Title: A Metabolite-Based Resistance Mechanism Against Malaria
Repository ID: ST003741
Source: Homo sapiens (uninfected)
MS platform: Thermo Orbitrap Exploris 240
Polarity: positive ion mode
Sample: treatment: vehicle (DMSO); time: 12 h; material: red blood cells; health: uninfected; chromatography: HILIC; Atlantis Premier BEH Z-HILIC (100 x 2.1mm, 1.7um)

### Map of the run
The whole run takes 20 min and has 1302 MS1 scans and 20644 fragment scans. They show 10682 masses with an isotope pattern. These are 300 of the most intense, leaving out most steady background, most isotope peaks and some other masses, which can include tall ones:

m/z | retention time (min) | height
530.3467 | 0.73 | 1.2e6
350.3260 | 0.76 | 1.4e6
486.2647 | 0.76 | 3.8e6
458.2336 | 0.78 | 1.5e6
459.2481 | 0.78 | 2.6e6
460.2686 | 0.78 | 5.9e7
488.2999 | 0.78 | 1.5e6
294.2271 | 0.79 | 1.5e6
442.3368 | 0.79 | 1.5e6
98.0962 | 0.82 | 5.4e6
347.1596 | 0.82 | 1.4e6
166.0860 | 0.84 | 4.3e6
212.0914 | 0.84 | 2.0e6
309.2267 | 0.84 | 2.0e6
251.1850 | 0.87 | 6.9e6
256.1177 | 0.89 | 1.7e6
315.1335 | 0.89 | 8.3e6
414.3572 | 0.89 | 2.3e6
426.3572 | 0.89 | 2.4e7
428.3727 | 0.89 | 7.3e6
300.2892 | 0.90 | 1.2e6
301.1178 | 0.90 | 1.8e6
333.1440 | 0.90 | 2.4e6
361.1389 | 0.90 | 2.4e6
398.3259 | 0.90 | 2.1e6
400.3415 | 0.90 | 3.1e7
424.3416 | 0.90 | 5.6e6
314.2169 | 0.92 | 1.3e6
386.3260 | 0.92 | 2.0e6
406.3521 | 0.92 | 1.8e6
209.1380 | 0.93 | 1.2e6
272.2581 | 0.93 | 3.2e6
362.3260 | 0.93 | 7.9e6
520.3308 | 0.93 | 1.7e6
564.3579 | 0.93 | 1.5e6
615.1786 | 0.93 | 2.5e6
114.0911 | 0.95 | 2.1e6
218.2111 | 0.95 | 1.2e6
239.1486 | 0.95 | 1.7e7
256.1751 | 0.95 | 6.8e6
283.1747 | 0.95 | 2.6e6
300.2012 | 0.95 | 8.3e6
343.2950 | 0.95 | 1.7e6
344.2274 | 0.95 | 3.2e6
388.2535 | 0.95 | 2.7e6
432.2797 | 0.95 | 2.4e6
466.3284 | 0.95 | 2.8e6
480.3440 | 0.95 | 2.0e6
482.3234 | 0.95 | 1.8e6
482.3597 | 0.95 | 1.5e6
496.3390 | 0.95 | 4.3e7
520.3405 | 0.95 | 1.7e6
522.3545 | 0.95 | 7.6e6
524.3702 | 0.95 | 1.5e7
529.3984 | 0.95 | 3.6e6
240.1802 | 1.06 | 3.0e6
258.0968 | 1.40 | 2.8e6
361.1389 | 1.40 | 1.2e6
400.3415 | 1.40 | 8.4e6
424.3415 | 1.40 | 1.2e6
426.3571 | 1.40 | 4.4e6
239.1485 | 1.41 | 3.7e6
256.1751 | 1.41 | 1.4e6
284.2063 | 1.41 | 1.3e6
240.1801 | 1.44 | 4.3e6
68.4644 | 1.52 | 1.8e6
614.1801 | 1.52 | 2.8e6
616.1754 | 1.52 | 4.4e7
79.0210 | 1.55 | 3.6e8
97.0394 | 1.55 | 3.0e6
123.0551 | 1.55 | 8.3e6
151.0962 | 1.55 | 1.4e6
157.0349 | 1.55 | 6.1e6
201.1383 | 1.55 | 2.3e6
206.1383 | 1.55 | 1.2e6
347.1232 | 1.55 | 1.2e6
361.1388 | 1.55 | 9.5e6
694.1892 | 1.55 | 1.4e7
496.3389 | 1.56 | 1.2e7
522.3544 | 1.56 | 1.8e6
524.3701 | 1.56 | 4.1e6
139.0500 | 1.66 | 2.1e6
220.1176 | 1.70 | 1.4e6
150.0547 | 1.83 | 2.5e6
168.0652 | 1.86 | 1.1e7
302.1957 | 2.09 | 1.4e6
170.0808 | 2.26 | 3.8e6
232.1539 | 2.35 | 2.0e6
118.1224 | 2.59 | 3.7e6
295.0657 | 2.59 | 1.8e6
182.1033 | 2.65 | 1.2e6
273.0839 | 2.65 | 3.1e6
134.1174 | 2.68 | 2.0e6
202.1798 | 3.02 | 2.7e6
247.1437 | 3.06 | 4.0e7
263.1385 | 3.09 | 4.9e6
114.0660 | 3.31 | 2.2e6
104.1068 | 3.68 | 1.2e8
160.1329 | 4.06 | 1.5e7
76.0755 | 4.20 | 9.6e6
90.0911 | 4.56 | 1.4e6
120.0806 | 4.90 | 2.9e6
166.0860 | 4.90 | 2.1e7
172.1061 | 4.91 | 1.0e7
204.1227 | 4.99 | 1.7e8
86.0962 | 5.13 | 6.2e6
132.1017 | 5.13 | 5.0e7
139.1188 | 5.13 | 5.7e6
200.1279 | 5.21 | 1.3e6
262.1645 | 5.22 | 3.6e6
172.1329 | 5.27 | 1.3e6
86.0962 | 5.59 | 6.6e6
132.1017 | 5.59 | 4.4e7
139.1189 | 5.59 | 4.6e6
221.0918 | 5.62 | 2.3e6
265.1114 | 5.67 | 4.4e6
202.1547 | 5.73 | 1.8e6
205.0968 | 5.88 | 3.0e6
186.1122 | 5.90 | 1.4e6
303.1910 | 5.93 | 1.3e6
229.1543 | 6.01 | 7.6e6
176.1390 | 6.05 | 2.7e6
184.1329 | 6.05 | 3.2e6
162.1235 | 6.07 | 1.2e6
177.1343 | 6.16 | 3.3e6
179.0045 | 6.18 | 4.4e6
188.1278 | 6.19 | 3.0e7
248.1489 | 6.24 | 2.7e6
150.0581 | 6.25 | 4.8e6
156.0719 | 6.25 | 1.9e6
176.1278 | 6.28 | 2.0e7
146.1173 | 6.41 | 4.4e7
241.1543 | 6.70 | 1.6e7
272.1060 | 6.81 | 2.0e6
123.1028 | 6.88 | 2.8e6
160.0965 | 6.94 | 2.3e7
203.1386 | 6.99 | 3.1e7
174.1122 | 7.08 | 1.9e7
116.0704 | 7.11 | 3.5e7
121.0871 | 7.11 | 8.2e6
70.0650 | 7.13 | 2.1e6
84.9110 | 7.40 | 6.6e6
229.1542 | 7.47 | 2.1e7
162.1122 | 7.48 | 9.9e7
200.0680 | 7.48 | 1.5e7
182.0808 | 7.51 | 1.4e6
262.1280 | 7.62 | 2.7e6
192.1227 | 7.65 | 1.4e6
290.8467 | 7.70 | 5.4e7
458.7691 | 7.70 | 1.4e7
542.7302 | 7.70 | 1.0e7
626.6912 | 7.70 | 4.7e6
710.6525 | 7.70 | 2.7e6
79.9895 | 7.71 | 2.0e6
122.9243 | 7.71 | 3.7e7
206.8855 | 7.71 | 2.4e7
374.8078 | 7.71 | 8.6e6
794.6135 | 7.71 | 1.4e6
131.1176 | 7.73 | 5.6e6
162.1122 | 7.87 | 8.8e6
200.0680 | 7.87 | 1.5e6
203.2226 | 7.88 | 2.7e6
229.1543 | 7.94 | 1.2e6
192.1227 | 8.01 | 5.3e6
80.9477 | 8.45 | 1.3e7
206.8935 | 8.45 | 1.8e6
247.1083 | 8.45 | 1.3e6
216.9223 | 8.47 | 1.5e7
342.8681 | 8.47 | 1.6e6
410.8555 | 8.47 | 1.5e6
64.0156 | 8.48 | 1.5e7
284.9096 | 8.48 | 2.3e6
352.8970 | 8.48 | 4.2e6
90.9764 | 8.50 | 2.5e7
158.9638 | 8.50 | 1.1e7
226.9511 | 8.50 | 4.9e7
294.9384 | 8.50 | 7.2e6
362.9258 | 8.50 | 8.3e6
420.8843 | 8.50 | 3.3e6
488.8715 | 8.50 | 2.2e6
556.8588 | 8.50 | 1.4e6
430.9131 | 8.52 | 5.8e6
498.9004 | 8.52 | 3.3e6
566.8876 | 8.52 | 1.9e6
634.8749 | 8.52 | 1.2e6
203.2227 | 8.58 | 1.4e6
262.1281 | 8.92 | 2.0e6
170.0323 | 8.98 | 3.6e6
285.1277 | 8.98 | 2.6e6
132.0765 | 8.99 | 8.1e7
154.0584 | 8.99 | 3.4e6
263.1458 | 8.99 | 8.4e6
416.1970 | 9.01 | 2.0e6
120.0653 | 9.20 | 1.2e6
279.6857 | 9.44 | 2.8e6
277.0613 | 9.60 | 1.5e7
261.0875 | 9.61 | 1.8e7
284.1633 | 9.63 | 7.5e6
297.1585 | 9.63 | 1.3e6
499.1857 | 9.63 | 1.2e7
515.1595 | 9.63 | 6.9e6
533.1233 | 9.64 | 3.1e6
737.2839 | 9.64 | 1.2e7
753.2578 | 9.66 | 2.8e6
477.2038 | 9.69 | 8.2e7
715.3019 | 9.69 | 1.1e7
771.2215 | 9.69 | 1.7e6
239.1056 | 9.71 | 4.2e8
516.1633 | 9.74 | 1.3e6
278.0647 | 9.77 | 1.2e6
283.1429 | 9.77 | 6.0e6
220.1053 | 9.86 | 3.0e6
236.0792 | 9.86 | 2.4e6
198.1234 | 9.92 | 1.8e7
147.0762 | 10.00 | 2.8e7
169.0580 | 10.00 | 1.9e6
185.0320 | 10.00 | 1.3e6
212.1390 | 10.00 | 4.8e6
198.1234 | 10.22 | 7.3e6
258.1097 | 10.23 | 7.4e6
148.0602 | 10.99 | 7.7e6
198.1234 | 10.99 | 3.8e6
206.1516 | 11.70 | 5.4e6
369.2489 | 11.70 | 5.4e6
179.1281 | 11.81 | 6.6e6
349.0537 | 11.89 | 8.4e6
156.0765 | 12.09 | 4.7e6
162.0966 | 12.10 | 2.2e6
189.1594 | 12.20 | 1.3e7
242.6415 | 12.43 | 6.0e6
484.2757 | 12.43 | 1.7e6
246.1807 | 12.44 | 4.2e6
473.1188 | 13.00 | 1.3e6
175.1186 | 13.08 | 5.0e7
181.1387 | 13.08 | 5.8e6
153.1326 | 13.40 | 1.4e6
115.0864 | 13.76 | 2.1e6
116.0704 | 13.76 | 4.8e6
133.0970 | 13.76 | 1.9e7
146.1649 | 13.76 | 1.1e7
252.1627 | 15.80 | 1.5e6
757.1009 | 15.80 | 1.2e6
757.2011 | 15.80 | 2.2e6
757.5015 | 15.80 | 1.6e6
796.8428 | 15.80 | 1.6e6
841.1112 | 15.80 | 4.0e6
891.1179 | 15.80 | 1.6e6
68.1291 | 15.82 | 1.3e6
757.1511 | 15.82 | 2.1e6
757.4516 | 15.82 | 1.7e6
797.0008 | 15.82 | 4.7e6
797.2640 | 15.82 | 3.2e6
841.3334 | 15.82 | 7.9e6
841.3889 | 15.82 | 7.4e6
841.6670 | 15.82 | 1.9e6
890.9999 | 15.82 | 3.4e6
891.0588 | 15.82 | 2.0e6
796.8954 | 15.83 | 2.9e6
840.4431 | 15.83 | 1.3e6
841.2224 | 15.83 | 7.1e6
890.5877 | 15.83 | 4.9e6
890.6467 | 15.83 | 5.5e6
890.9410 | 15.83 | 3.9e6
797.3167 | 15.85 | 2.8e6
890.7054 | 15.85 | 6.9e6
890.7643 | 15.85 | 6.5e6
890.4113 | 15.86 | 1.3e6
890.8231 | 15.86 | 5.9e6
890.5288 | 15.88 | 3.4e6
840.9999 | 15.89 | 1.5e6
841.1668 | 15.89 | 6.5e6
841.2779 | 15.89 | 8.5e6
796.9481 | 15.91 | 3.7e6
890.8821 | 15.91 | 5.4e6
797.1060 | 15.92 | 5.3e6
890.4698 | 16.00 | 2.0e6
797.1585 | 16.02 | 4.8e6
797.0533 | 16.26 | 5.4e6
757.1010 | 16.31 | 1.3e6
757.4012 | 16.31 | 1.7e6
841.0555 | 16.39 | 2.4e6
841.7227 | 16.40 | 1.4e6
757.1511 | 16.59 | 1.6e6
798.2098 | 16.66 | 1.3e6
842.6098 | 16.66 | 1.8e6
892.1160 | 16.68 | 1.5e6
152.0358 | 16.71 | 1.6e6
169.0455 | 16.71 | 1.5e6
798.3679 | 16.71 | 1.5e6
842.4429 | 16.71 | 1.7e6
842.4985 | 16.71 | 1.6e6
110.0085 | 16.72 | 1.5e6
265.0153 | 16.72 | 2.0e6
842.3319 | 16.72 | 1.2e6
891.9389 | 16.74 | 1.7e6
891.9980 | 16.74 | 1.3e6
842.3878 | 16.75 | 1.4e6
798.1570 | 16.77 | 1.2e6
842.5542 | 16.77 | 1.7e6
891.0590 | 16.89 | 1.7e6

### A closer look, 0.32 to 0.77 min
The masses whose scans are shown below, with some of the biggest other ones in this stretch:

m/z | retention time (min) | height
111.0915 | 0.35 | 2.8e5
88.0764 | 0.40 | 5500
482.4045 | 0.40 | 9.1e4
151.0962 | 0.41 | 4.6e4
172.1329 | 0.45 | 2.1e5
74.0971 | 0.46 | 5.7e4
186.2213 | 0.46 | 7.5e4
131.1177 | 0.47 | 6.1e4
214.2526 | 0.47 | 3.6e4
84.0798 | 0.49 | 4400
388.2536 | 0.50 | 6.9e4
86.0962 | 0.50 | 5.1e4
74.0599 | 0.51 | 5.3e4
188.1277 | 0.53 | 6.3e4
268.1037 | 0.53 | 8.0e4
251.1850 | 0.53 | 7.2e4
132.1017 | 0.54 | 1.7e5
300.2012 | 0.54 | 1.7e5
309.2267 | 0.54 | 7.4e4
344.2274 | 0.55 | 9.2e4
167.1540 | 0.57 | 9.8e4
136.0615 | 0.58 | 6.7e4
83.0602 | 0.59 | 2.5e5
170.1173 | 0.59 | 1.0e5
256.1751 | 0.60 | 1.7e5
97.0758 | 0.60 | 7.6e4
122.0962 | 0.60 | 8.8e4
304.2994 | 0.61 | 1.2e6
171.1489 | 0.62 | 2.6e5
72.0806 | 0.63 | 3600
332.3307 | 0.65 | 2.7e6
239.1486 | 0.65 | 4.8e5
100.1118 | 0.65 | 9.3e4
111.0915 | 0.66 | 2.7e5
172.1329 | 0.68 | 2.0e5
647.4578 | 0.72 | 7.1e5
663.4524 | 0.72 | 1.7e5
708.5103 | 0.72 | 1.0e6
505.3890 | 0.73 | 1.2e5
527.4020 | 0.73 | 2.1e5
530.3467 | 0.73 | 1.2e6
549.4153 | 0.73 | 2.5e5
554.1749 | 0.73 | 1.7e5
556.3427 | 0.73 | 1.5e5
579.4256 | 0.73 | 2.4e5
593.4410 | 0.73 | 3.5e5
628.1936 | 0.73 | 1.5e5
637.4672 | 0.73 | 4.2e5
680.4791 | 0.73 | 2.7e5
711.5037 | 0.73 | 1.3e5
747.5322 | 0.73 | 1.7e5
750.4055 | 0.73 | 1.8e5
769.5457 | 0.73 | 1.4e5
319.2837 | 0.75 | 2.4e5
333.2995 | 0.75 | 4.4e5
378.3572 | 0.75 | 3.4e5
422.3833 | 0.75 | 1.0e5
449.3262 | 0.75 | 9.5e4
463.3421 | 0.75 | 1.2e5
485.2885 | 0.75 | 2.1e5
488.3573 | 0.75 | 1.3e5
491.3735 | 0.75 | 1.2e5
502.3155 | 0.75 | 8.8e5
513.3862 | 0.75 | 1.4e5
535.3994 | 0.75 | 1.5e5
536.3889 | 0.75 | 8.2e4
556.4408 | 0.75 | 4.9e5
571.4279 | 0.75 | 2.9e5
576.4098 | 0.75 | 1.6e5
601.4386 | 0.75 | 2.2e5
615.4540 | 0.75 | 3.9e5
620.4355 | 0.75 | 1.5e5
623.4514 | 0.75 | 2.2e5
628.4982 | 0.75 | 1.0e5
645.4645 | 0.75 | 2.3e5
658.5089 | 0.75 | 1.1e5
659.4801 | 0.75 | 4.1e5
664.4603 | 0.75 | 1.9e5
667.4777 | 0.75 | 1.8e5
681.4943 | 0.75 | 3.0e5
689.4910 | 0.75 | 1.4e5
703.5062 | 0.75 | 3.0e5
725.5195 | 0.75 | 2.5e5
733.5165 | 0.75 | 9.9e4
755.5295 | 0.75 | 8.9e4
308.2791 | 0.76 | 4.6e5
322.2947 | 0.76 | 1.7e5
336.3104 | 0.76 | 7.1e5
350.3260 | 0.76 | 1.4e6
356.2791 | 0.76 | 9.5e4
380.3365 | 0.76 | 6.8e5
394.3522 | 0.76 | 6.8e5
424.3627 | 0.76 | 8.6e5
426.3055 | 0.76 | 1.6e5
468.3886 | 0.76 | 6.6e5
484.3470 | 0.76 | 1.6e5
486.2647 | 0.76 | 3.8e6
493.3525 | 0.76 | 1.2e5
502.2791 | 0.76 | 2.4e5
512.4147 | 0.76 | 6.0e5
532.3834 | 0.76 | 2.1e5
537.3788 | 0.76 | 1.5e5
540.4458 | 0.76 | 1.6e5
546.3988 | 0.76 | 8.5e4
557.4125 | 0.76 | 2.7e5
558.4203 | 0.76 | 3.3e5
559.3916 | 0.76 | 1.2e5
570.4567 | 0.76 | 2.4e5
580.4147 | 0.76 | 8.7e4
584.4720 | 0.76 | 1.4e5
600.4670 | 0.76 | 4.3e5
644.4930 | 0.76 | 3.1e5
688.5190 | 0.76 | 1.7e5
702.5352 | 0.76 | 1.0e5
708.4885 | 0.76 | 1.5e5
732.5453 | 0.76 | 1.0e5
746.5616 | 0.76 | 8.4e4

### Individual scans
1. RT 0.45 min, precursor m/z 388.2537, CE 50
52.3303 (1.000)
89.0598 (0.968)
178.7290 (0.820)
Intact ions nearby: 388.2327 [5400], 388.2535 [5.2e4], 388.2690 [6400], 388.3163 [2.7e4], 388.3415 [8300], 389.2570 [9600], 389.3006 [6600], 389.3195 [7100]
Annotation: Ion formula probably C16H38NO9+. A better scan would help confirm this. Some main peaks are unassigned, so the spectrum may be mixed. The spectrum may be mixed.

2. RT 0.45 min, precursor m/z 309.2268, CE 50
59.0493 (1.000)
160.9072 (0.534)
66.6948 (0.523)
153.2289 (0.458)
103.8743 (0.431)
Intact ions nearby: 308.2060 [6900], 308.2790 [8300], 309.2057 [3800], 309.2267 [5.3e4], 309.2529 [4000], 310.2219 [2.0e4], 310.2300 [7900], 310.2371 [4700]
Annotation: Ion formula probably C15H33O6+. Some main peaks are unassigned, so the spectrum may be mixed.

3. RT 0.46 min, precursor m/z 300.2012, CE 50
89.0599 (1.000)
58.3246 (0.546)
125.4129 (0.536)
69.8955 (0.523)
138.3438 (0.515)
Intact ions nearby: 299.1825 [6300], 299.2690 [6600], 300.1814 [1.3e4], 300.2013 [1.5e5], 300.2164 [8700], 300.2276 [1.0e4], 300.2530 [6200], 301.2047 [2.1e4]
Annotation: Ion formula probably C12H30NO7+. A better scan would help confirm this. Some main peaks are unassigned, so the spectrum may be mixed.

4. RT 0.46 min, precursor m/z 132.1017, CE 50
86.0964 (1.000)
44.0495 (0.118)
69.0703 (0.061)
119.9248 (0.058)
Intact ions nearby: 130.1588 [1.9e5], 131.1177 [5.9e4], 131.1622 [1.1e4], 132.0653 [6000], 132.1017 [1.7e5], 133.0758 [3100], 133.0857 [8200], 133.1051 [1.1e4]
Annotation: [M+H]+ of C6H13NO2; probably Leucine, CC(C)CC(N)C(=O)O or a near isomer. Likely class: Carboxylic acids and derivatives.
Assigned peaks:
- 86.0964 C5H12N+ (CH2O2 lost)
- 69.0703 C5H9+ (CH5NO2 lost)
- 44.0495 C2H6N+ (C4H8O2 lost)

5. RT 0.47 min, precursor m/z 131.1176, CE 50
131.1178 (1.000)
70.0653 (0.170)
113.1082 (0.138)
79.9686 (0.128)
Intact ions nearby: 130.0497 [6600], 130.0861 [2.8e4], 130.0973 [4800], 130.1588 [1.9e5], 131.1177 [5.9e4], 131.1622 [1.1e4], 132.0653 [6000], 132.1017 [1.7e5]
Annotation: C6H15N2O+; most likely C6H14N2O as [M+H]+. No structure assigned.
Structure candidates for C6H14N2O [M+H]+, most likely first:
- 0.06 1-Piperazineethanol, OCCN1CCNCC1
- 0.04 1-aminoazepan-3-ol, NN1CCCCC(O)C1 (in silico)
- 0.90 not listed
Assigned peaks:
- 131.1178 precursor
- 113.1082 C6H13N2+ (H2O lost)
- 70.0653 C4H8N+ (C2H7NO lost)

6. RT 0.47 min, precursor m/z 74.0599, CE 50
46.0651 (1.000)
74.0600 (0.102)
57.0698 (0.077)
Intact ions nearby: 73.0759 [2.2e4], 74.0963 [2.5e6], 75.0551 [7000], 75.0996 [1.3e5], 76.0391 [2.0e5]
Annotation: C3H8NO+; most likely C3H7NO as [M+H]+. No structure assigned. The spectrum may be mixed.
Structure candidates for C3H7NO [M+H]+, most likely first:
- 0.49 Dimethylformamide, CN(C)C=O
- 0.11 N-Methylacetamide, CNC(C)=O
- 0.40 not listed
Assigned peaks:
- 74.0600 precursor
- 46.0651 C2H8N+ (CO lost)

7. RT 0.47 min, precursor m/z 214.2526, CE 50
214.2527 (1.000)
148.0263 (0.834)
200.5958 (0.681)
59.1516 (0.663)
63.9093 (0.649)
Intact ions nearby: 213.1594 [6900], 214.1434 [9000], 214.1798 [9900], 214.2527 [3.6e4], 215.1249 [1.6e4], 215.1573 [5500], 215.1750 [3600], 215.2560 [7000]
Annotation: Ion formula probably C14H32N+. A better scan would help confirm this. Some main peaks are unassigned, so the spectrum may be mixed.

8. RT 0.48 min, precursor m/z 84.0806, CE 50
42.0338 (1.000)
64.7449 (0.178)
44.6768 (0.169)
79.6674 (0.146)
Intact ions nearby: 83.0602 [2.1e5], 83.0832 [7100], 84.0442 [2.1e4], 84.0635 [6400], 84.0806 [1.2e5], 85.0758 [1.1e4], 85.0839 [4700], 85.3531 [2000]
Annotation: The ion is C5H10N+. A better scan would help confirm this.
Assigned peaks:
- 42.0338 C2H4N+ (C3H6 lost)

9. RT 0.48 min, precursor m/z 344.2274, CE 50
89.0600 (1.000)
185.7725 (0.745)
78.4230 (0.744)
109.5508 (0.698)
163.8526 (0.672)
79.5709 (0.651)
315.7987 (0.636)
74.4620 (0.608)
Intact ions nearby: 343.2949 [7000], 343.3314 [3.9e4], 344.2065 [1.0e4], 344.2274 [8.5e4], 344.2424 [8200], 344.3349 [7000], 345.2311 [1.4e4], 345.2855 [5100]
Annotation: Tentatively heptaethylene glycol, OCCOCCOCCOCCOCCOCCOCCO (C14H30O8, [M+NH4]+). Some main peaks are unassigned, so the spectrum may be mixed.

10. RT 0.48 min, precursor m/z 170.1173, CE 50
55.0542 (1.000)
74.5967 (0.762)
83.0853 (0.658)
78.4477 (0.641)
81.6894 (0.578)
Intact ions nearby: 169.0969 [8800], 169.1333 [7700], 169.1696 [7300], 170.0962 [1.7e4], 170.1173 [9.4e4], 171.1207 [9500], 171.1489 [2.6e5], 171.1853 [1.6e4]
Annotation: The ion is C9H16NO2+.

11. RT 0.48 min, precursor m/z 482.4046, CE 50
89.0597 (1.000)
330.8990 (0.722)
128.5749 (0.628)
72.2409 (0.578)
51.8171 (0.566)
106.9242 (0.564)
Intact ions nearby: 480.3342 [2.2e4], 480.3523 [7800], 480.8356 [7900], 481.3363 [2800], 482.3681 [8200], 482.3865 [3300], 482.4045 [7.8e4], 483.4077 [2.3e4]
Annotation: The ion is C25H56NO7+. A better scan would help confirm this. Some main peaks are unassigned, so the spectrum may be mixed.

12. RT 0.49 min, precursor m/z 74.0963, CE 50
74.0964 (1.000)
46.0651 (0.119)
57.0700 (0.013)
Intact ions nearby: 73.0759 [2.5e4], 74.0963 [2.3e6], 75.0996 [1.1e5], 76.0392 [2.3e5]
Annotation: The ion is C4H12N+. Likely class: Organonitrogen compounds. Possibly formed in the source.
Assigned peaks:
- 74.0964 precursor
- 57.0700 C4H9+ (NH3 lost)
- 46.0651 C2H8N+ (C2H4 lost)

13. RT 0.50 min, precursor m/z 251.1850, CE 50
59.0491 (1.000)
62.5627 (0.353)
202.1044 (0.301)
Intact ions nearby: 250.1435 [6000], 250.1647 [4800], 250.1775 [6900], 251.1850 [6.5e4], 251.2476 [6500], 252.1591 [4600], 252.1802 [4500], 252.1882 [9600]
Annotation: The ion is C12H27O5+. A better scan would help confirm this.
Structure candidates for C12H26O5 [M+H]+, most likely first:
- 0.30 Tetrapropylene glycol, CC(O)COC(C)COC(C)COC(C)CO
- 0.70 not listed
Assigned peaks:
- 59.0491 C3H7O+

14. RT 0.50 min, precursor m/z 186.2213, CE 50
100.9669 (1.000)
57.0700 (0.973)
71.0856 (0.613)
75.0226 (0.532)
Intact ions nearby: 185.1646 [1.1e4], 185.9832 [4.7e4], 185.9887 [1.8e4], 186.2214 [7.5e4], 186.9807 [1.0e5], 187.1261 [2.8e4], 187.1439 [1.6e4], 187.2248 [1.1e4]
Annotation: The ion is C12H28N+. Likely class: Organonitrogen compounds. The spectrum may be mixed.
Assigned peaks:
- 71.0856 C5H11+
- 57.0700 C4H9+

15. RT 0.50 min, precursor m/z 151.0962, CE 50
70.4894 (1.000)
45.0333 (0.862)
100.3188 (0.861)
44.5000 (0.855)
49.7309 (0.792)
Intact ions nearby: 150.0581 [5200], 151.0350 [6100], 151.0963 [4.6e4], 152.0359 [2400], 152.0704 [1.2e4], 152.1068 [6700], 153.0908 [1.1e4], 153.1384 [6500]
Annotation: The ion is C6H15O4+. A better scan would help confirm this. Some main peaks are unassigned, so the spectrum may be mixed.

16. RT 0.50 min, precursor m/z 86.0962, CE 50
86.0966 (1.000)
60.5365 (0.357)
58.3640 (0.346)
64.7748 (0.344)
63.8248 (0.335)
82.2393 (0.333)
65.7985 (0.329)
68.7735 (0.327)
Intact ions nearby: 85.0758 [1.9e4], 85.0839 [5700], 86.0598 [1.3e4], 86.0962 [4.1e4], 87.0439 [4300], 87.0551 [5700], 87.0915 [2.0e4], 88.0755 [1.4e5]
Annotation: The ion is C5H12N+. A better scan would help confirm this. Some main peaks are unassigned, so the spectrum may be mixed.

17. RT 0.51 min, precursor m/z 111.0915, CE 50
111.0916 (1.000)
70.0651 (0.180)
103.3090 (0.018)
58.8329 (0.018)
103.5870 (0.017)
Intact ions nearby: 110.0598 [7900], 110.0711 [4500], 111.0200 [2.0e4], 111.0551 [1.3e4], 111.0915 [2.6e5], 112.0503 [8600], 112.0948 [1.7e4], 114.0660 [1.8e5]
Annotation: The ion is C6H11N2+. A better scan would help confirm this.
Assigned peaks:
- 111.0916 precursor
- 70.0651 C4H8N+ (C2H3N lost)

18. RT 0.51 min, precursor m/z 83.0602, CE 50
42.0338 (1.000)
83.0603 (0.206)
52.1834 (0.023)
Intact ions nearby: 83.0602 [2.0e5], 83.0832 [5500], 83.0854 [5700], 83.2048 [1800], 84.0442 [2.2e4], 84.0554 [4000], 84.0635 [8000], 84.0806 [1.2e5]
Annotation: The ion is C4H7N2+. A better scan would help confirm this.
Assigned peaks:
- 83.0603 precursor
- 42.0338 C2H4N+ (C2H3N lost)

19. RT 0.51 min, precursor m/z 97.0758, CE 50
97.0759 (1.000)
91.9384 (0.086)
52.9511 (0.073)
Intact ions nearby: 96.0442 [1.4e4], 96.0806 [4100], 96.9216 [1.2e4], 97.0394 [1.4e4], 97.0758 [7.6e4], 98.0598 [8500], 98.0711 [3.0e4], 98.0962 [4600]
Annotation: The ion is C5H9N2+. A better scan would help confirm this.

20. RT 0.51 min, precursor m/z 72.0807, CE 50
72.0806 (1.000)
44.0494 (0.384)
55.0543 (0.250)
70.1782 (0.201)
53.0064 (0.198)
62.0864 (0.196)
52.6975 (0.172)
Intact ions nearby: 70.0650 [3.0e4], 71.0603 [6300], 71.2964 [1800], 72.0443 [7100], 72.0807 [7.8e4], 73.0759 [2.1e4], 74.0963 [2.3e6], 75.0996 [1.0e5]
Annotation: C4H10N+; most likely C4H9N as [M+H]+. No structure assigned.

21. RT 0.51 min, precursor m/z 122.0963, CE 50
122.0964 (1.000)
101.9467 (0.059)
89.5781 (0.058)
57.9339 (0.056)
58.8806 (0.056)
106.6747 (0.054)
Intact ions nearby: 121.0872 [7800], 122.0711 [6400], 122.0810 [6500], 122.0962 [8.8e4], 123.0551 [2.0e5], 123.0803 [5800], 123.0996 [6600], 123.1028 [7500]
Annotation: The ion is C8H12N+. A better scan would help confirm this.

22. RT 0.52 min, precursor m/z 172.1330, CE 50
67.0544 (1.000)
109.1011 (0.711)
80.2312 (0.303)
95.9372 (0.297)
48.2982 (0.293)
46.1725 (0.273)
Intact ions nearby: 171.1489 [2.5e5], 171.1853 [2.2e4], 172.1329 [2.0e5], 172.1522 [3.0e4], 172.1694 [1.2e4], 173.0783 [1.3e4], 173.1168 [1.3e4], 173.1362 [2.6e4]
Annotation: The ion is C9H18NO2+.
Assigned peaks:
- 109.1011 C8H13+ (CH5NO2 lost)
- 67.0544 C5H7+

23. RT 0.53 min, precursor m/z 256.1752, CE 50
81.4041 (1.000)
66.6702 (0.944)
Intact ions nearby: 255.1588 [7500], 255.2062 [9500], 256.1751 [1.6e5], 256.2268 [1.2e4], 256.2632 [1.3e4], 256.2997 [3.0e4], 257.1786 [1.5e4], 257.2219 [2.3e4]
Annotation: Ion formula probably C10H26NO6+. This ion alone may not settle the call.

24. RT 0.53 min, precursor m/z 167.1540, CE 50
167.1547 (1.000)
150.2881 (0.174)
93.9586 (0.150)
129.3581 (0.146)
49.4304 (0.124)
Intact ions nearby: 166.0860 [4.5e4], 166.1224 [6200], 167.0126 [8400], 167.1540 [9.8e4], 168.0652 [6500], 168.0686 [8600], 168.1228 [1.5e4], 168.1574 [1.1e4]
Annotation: The ion is C10H19N2+. A better scan would help confirm this.

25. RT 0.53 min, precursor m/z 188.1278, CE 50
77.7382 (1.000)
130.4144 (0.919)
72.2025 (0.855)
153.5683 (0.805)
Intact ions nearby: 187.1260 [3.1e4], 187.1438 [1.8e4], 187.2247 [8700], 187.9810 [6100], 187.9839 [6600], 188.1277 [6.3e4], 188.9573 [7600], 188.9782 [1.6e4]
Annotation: The ion is C9H18NO3+. A better scan would help confirm this. Some main peaks are unassigned, so the spectrum may be mixed.

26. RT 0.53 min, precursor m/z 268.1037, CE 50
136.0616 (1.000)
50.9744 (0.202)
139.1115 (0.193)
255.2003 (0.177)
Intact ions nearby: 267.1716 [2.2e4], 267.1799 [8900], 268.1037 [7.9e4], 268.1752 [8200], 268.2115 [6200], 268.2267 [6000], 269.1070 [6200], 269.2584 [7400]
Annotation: Ion formula probably C10H14N5O4+.
Structure candidates for C10H13N5O4 [M+H]+, most likely first:
- 0.15 2-(hydroxymethyl)-5-(2-imino-1H-purin-9-yl)oxolane-3,4-diol, N=c1nc2c(c[nH]1)ncn2C1OC(CO)C(O)C1O
- 0.04 Adenosine, Nc1ncnc2c1ncn2C1OC(CO)C(O)C1O
- 0.81 not listed
Assigned peaks:
- 136.0616 C5H6N5+

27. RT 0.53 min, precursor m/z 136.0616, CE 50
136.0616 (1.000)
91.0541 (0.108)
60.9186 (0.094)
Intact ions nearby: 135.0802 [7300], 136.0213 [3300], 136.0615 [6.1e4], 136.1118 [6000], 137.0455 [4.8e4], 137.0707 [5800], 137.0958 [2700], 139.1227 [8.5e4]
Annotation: The ion is C5H6N5+. A better scan would help confirm this.

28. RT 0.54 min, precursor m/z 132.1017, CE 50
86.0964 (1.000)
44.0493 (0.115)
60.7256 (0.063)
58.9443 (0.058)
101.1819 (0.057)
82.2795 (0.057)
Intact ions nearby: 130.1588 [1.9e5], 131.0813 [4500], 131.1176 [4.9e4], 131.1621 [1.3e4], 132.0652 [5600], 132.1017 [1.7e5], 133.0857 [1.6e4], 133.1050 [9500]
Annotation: C6H14NO2+; most likely C6H13NO2 as [M+H]+. No structure assigned. Likely class: Carboxylic acids and derivatives.
Assigned peaks:
- 86.0964 C5H12N+ (CH2O2 lost)
- 44.0493 C2H6N+ (C4H8O2 lost)

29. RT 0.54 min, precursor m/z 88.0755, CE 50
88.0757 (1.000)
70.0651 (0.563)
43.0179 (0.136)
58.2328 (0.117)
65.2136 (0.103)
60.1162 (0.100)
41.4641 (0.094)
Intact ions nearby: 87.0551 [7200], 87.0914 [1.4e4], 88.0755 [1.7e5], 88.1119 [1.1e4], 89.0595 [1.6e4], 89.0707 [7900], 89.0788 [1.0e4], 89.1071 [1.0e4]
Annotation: C4H10NO+; most likely C4H9NO as [M+H]+. No structure assigned.
Structure candidates for C4H9NO [M+H]+, most likely first:
- 0.12 Dimethylacetamide, CC(=O)N(C)C
- 0.07 3-aminobutan-2-one, CC(=O)C(C)N
- 0.04 pyrrolidin-3-ol, OC1CCNC1
- 0.03 2-(1-Aziridinyl)ethanol, OCCN1CC1
- 0.74 not listed
Assigned peaks:
- 88.0757 precursor
- 70.0651 C4H8N+ (H2O lost)
- 43.0179 C2H3O+ (C2H7N lost)

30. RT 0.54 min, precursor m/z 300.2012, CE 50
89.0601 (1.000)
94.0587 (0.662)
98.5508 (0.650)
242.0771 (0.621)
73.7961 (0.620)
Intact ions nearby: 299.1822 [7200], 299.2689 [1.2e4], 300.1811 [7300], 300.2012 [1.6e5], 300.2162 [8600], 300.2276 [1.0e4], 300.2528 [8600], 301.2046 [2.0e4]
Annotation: Ion formula probably C12H30NO7+. A better scan would help confirm this. Some main peaks are unassigned, so the spectrum may be mixed.

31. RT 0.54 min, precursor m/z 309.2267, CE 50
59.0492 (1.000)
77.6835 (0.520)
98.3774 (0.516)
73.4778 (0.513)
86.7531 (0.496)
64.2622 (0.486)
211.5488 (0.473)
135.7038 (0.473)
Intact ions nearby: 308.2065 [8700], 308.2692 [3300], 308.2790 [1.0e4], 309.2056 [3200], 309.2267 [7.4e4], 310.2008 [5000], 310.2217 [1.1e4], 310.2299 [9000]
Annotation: The ion is C15H33O6+. A better scan would help confirm this. Some main peaks are unassigned, so the spectrum may be mixed.

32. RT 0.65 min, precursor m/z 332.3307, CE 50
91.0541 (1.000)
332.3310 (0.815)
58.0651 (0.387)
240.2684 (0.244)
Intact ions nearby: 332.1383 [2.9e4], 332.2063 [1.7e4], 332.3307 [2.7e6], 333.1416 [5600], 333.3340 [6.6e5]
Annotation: [M]+ of C23H42N: Benzyl-dimethyl-tetradecylammonium, CCCCCCCCCCCCCC[N+](C)(C)Cc1ccccc1, or an isomer much like it. Likely class: Benzene and substituted derivatives.
Assigned peaks:
- 332.3310 precursor
- 240.2684 C16H34N+ (C7H8 lost)
- 91.0541 C7H7+
- 58.0651 C3H8N+

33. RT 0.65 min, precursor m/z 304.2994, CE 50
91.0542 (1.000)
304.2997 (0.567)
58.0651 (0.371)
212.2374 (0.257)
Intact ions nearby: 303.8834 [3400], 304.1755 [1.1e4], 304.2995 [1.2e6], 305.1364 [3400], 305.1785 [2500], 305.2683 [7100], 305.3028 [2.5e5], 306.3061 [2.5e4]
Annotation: The ion is C21H38N+. Likely class: Benzene and substituted derivatives.
Assigned peaks:
- 304.2997 precursor
- 212.2374 C14H30N+ (C7H8 lost)
- 91.0542 C7H7+
- 58.0651 C3H8N+

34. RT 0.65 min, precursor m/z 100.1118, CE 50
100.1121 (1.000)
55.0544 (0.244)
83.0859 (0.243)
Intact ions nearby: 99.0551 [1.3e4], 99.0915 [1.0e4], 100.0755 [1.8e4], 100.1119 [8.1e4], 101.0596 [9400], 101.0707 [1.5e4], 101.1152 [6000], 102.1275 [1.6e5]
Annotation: The ion is C6H14N+.
Assigned peaks:
- 100.1121 precursor
- 83.0859 C6H11+ (NH3 lost)
- 55.0544 C4H7+ (C2H7N lost)

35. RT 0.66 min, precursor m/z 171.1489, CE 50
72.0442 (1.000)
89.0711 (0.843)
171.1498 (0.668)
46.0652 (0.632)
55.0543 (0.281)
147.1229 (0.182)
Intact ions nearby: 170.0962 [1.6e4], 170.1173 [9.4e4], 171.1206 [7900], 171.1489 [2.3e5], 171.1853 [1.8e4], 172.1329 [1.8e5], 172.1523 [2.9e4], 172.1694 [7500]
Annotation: Best structure, with high confidence: 3-Cyclohexyl-1,1-dimethylurea, CN(C)C(=O)NC1CCCCC1 (C9H18N2O, [M+H]+). Likely class: Organic carbonic acids and derivatives.
Structure candidates for C9H18N2O [M+H]+, most likely first:
- 0.91 3-Cyclohexyl-1,1-dimethylurea, CN(C)C(=O)NC1CCCCC1
- 0.09 not listed
Assigned peaks:
- 171.1498 precursor
- 89.0711 C3H9N2O+ (C6H10 lost)
- 72.0442 C3H6NO+ (C6H13N lost)
- 55.0543 C4H7+
- 46.0652 C2H8N+

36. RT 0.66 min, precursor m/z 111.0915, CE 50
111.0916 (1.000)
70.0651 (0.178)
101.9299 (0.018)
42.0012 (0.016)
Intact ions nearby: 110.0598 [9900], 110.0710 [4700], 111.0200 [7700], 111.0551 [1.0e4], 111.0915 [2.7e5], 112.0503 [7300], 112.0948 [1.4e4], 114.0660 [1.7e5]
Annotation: The ion is C6H11N2+.
Assigned peaks:
- 111.0916 precursor
- 70.0651 C4H8N+ (C2H3N lost)

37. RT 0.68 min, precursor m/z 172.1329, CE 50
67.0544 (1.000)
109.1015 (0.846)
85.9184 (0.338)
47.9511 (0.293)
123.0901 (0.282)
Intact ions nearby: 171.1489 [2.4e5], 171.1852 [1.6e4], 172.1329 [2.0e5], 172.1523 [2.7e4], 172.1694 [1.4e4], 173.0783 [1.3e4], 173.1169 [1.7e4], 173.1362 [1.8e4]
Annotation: The ion is C9H18NO2+.
Assigned peaks:
- 109.1015 C8H13+ (CH5NO2 lost)
- 67.0544 C5H7+

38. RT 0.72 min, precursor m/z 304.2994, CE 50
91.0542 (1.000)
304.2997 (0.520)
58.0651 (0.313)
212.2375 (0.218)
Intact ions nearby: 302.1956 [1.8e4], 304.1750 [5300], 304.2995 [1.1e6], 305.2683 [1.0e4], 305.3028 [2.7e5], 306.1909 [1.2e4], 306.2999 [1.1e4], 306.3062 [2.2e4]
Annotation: The ion is C21H38N+. Likely class: Benzene and substituted derivatives.
Assigned peaks:
- 304.2997 precursor
- 212.2375 C14H30N+ (C7H8 lost)
- 91.0542 C7H7+
- 58.0651 C3H8N+

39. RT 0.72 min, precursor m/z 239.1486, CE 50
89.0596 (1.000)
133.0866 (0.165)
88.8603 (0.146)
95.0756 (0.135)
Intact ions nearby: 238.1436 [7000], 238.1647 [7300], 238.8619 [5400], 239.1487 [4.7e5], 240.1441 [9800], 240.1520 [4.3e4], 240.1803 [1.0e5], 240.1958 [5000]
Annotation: The ion is C10H23O6+. Possibly formed in the source.
Assigned peaks:
- 133.0866 C6H13O3+
- 89.0596 C4H9O2+

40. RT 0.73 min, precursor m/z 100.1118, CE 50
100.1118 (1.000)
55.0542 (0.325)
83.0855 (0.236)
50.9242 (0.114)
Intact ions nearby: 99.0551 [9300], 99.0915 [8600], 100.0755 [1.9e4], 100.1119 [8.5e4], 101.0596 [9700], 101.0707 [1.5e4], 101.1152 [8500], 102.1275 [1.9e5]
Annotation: The ion is C6H14N+.
Assigned peaks:
- 100.1118 precursor
- 83.0855 C6H11+ (NH3 lost)
- 55.0542 C4H7+ (C2H7N lost)

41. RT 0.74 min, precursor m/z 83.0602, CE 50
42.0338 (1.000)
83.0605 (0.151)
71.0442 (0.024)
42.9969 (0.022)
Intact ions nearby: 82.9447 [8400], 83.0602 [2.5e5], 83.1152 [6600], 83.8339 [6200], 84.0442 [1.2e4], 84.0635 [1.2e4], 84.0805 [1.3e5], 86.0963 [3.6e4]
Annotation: The ion is C4H7N2+.
Assigned peaks:
- 83.0605 precursor
- 42.0338 C2H4N+ (C2H3N lost)

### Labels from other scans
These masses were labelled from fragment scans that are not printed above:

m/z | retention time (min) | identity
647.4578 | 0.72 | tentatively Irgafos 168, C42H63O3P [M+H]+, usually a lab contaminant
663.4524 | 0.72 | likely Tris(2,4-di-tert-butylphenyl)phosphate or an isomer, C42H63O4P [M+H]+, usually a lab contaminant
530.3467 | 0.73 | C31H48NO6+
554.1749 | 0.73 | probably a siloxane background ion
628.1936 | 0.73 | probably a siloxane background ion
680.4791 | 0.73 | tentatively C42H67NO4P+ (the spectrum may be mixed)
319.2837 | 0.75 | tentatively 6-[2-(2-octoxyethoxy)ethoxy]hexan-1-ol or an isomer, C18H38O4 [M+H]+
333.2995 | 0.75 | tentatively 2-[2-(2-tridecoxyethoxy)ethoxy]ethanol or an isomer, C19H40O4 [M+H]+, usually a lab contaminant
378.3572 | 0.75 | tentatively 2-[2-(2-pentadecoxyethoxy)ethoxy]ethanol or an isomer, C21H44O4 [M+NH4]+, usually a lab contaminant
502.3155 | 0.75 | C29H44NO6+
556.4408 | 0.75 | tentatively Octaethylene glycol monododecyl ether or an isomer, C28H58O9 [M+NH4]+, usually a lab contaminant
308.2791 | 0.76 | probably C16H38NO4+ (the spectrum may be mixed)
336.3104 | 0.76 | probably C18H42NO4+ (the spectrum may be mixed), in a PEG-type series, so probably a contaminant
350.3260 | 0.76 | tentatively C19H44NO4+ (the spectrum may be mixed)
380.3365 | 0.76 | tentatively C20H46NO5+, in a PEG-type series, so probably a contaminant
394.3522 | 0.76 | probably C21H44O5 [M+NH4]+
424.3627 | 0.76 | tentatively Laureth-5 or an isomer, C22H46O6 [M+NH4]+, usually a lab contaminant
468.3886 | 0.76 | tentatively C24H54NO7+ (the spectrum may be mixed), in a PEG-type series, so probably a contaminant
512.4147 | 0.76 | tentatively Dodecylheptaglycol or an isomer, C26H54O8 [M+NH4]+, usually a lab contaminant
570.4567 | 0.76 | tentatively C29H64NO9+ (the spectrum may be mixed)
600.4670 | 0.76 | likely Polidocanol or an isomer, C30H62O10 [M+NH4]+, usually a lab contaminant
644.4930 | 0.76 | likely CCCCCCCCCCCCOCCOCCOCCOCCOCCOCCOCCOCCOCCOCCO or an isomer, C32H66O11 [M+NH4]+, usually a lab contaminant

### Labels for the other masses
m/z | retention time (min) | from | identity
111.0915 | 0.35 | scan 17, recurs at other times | probably C6H11N2+ (perhaps background, or a peak's tail)
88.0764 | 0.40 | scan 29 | probably C4H9NO [M+H]+
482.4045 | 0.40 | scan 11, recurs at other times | probably C25H56NO7+ (the spectrum may be mixed) (perhaps background, or a peak's tail)
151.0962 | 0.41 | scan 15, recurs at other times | probably C6H15O4+ (the spectrum may be mixed) (perhaps background, or a peak's tail)
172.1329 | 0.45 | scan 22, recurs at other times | C9H18NO2+ (perhaps background, or a peak's tail)
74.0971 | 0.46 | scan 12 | C4H12N+
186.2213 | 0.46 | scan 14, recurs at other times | C12H28N+ (the spectrum may be mixed) (perhaps background, or a peak's tail)
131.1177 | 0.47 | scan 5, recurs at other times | probably C6H14N2O [M+H]+ (perhaps background, or a peak's tail)
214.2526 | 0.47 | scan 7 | tentatively C14H32N+ (the spectrum may be mixed)
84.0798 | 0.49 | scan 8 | probably C5H10N+
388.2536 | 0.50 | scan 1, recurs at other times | tentatively C16H38NO9+ (the spectrum may be mixed) (perhaps background, or a peak's tail)
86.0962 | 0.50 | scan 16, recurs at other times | probably C5H12N+ (the spectrum may be mixed) (perhaps background, or a peak's tail)
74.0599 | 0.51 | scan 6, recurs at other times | probably C3H7NO [M+H]+ (the spectrum may be mixed) (perhaps background, or a peak's tail)
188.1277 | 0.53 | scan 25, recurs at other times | probably C9H18NO3+ (the spectrum may be mixed) (perhaps background, or a peak's tail)
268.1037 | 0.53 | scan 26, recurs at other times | tentatively C10H14N5O4+ (perhaps background, or a peak's tail)
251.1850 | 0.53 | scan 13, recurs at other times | probably C12H27O5+ (perhaps background, or a peak's tail)
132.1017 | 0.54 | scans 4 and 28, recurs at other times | likely Leucine or an isomer, C6H13NO2 [M+H]+ (perhaps background, or a peak's tail)
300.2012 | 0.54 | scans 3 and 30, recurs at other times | tentatively C12H30NO7+ (the spectrum may be mixed) (perhaps background, or a peak's tail)
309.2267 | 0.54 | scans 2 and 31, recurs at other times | tentatively C15H33O6+ (the spectrum may be mixed) (perhaps background, or a peak's tail)
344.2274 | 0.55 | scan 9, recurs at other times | tentatively heptaethylene glycol, C14H30O8 [M+NH4]+ (the spectrum may be mixed), usually a lab contaminant (perhaps background, or a peak's tail)
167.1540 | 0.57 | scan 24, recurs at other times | probably C10H19N2+ (perhaps background, or a peak's tail)
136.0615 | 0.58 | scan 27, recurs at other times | probably C5H6N5+ (perhaps background, or a peak's tail)
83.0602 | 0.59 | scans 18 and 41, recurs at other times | probably C4H7N2+ (perhaps background, or a peak's tail)
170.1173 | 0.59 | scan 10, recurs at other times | probably C9H16NO2+ (perhaps background, or a peak's tail)
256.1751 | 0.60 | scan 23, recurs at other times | tentatively C10H26NO6+ (perhaps background, or a peak's tail)
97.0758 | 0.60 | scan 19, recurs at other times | probably C5H9N2+ (perhaps background, or a peak's tail)
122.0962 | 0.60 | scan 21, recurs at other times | probably C8H12N+ (perhaps background, or a peak's tail)
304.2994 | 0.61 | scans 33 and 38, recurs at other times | C21H38N+ (perhaps background, or a peak's tail)
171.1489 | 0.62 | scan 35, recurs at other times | 3-Cyclohexyl-1,1-dimethylurea, C9H18N2O [M+H]+ (perhaps background, or a peak's tail)
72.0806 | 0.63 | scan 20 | probably C4H9N [M+H]+
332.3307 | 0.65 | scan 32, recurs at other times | Benzyl-dimethyl-tetradecylammonium or an isomer, C23H42N [M]+, usually a lab contaminant (perhaps background, or a peak's tail)
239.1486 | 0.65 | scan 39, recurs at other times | C10H23O6+ (perhaps background, or a peak's tail)
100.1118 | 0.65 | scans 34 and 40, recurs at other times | C6H14N+ (perhaps background, or a peak's tail)
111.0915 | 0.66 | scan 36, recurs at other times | C6H11N2+ (perhaps background, or a peak's tail)
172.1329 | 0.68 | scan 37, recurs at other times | C9H18NO2+ (perhaps background, or a peak's tail)
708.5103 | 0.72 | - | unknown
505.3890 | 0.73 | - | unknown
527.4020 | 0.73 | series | probably a PEG-type polymer or detergent, one of a series 44.026 Da apart in neutral mass
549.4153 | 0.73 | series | probably a PEG-type polymer or detergent, one of a series 44.026 Da apart in neutral mass
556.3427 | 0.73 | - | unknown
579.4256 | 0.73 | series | probably a PEG-type polymer or detergent, one of a series 44.026 Da apart in neutral mass
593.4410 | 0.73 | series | probably a PEG-type polymer or detergent, one of a series 44.026 Da apart in neutral mass
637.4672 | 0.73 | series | probably a PEG-type polymer or detergent, one of a series 44.026 Da apart in neutral mass
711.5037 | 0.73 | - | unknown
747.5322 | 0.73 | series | probably a PEG-type polymer or detergent, one of a series 44.026 Da apart in neutral mass
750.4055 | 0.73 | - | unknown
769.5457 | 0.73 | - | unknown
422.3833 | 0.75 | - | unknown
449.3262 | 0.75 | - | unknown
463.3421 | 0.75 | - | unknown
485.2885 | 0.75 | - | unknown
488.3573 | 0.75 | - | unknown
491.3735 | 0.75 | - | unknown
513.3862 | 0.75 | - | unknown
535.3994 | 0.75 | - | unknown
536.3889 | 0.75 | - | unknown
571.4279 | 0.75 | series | probably a PEG-type polymer or detergent, one of a series 44.026 Da apart in neutral mass
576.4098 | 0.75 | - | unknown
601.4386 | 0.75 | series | probably a PEG-type polymer or detergent, one of a series 44.026 Da apart in neutral mass
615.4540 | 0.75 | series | probably a PEG-type polymer or detergent, one of a series 44.026 Da apart in neutral mass
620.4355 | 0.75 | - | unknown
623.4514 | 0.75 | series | probably a PEG-type polymer or detergent, one of a series 44.026 Da apart in neutral mass
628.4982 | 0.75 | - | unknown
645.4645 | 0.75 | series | probably a PEG-type polymer or detergent, one of a series 44.026 Da apart in neutral mass
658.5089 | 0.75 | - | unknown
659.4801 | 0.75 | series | probably a PEG-type polymer or detergent, one of a series 44.026 Da apart in neutral mass
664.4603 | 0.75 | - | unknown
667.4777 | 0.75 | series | probably a PEG-type polymer or detergent, one of a series 44.026 Da apart in neutral mass
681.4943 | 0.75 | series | probably a PEG-type polymer or detergent, one of a series 44.026 Da apart in neutral mass
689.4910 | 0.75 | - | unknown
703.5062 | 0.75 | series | probably a PEG-type polymer or detergent, one of a series 44.026 Da apart in neutral mass
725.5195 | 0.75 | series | probably a PEG-type polymer or detergent, one of a series 44.026 Da apart in neutral mass
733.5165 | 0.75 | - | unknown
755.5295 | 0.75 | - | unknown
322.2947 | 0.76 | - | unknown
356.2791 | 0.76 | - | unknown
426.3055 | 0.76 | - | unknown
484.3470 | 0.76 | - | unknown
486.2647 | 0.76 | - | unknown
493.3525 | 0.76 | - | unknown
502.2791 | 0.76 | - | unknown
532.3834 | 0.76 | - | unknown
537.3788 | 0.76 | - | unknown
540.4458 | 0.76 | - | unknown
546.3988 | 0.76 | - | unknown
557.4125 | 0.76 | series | probably a PEG-type polymer or detergent, one of a series 44.026 Da apart in neutral mass
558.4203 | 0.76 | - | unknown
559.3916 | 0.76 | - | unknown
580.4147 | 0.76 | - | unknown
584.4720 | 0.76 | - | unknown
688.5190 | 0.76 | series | probably a PEG-type polymer or detergent, one of a series 44.026 Da apart in neutral mass
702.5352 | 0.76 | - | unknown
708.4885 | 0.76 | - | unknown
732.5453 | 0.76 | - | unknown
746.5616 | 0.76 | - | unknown